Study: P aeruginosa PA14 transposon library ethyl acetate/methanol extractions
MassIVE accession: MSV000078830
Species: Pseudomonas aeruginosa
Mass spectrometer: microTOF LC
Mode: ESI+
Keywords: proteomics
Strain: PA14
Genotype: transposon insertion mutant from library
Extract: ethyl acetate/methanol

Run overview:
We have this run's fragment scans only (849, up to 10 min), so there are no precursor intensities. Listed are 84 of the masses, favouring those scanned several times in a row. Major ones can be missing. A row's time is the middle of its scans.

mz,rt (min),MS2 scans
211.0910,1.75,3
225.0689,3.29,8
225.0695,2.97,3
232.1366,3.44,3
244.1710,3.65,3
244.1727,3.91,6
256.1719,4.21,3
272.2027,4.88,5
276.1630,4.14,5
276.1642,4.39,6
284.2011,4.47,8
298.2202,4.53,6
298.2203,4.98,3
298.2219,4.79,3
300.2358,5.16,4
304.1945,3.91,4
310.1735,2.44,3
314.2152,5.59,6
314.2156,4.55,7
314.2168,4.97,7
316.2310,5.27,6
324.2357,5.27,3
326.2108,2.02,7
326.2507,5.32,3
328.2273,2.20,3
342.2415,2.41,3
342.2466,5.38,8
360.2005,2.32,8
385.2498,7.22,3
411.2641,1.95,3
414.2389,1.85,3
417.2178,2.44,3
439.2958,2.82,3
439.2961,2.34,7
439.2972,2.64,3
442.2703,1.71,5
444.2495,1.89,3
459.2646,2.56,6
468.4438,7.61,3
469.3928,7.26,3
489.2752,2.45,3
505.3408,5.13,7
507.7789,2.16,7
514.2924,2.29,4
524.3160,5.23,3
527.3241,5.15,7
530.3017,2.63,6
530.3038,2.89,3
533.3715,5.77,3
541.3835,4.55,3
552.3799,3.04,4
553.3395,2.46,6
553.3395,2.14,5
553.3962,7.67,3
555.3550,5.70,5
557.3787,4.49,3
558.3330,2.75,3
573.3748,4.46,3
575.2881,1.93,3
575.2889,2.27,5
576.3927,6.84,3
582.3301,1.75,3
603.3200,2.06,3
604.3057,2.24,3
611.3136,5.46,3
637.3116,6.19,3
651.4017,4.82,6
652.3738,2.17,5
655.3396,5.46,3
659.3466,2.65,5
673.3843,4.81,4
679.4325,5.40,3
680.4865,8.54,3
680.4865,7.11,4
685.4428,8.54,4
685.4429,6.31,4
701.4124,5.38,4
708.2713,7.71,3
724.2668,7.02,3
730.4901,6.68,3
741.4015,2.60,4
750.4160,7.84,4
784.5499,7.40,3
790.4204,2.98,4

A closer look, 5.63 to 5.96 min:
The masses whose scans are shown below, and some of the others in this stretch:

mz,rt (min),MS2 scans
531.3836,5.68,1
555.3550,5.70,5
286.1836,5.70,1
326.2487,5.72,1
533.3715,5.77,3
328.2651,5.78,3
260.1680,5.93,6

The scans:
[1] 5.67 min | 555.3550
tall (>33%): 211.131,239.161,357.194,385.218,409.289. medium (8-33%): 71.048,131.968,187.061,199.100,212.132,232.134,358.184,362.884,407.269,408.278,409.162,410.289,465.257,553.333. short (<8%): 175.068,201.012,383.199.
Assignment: Ion formula probably C28H52NaO9+. A better scan would help confirm this. Confidence 0.66.
Peak assignments: 71.048 C4H7O+; 187.061 C8H11O5+; 239.161 C12H24NaO3+; 357.194 C18H29O7+; 383.199 C18H32NaO7+; 409.289 C22H42NaO5+
Ranked candidates for C28H52O9 [M+Na]+: CCCCCCCCCC(CC(=O)O)OC(=O)CC(CCCCCCC)OC1OC(C)C(O)C(O)C1O (0.26); CCCCCCCCCC(CC(=O)OC(CCCCCCC)CC(=O)O)OC1OC(C)C(O)C(O)C1O (0.09); not listed (0.65)

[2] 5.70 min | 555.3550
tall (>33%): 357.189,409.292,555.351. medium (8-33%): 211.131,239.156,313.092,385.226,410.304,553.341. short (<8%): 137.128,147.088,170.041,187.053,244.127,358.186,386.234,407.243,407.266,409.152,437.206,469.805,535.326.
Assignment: Tentatively CCCCCCCCCC(CC(=O)O)OC(=O)CC(CCCCCCC)OC1OC(C)C(O)C(O)C1O or a related isomer (C28H52O9, [M+Na]+). A better scan would help confirm this. Confidence 0.51.
Peak assignments: 313.092 C12H18NaO8+; 385.226 C20H33O7+; 407.243 C21H36NaO6+; 407.266 C20H39O8+; 409.292 C22H42NaO5+; 555.351 C28H52NaO9+ (precursor)
Ranked candidates for C28H52O9 [M+Na]+: CCCCCCCCCC(CC(=O)O)OC(=O)CC(CCCCCCC)OC1OC(C)C(O)C(O)C1O (0.34); CCCCCCCCCC(CC(=O)OC(CCCCCCC)CC(=O)O)OC1OC(C)C(O)C(O)C1O (0.11); not listed (0.55)

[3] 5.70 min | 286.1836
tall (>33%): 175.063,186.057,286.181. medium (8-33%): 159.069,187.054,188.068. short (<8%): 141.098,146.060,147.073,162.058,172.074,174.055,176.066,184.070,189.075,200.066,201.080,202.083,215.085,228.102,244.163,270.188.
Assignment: Likely calcium adduct ion: CaC15H29NNa+. Confidence 0.79.

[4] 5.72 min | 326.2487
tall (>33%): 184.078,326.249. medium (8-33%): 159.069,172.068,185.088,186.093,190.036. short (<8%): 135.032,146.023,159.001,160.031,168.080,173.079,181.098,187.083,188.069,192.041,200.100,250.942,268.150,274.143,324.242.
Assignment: Ion formula probably C22H32NO+. A better scan would help confirm this.

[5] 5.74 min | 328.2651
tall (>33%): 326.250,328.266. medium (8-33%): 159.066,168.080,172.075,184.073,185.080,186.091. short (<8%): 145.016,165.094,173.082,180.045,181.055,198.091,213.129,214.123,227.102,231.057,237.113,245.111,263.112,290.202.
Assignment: Ion formula C22H34NO+; adduct and structure open.

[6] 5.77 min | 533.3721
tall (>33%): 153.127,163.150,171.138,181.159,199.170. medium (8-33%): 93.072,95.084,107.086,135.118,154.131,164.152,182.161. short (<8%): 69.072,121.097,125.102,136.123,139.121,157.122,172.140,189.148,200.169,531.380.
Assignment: Comes out with scan 2, and the two masses fit one molecule, C28H52O9, as [M+Na]+ there and [M+H]+ here. Without that clue: Tentatively CCCCCCCCCC(CC(=O)OC(CCCCCCC)CC(=O)O)OC1OC(C)C(O)C(O)C1O or a related isomer (C28H52O9, [M+H]+). Confidence 0.52. Class: Fatty Acyls.
Peak assignments: 93.072 C7H9+; 95.084 C7H11+; 107.086 C8H11+; 135.118 C10H15+; 153.127 C10H17O+; 157.122 C9H17O2+; 163.150 C12H19+; 171.138 C10H19O2+; 181.159 C12H21O+; 189.148 C10H21O3+; 199.170 C12H23O2+
Ranked candidates for C28H52O9 [M+H]+: CCCCCCCCCC(CC(=O)OC(CCCCCCC)CC(=O)O)OC1OC(C)C(O)C(O)C1O (0.26); CCCCCCCCCC(CC(=O)O)OC(=O)CC(CCCCCCC)OC1OC(C)C(O)C(O)C1O (0.18); not listed (0.56)

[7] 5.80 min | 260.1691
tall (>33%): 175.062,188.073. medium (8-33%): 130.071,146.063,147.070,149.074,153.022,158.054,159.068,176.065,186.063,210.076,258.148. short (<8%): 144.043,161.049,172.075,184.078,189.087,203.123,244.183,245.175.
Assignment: Likely calcium adduct ion: CaC15H26N+. Confidence 0.53.

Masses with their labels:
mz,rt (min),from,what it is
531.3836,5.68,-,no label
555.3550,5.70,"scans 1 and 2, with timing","tentatively CCCCCCCCCC(CC(=O)O)OC(=O)CC(CCCCCCC)OC1OC(C)C(O)C(O)C1O or an isomer, C28H52O9 [M+Na]+, though it may just be [M+Na]+ of the molecule that gives 533.3715 (C28H52O9)"
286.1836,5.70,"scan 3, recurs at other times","probably a calcium adduct ion (perhaps background, or a peak's tail)"
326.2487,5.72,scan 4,tentatively C22H32NO+
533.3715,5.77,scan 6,"tentatively CCCCCCCCCC(CC(=O)OC(CCCCCCC)CC(=O)O)OC1OC(C)C(O)C(O)C1O or an isomer, C28H52O9 [M+H]+"
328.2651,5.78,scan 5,probably C22H34NO+
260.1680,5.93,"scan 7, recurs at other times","probably a calcium adduct ion (perhaps background, or a peak's tail)"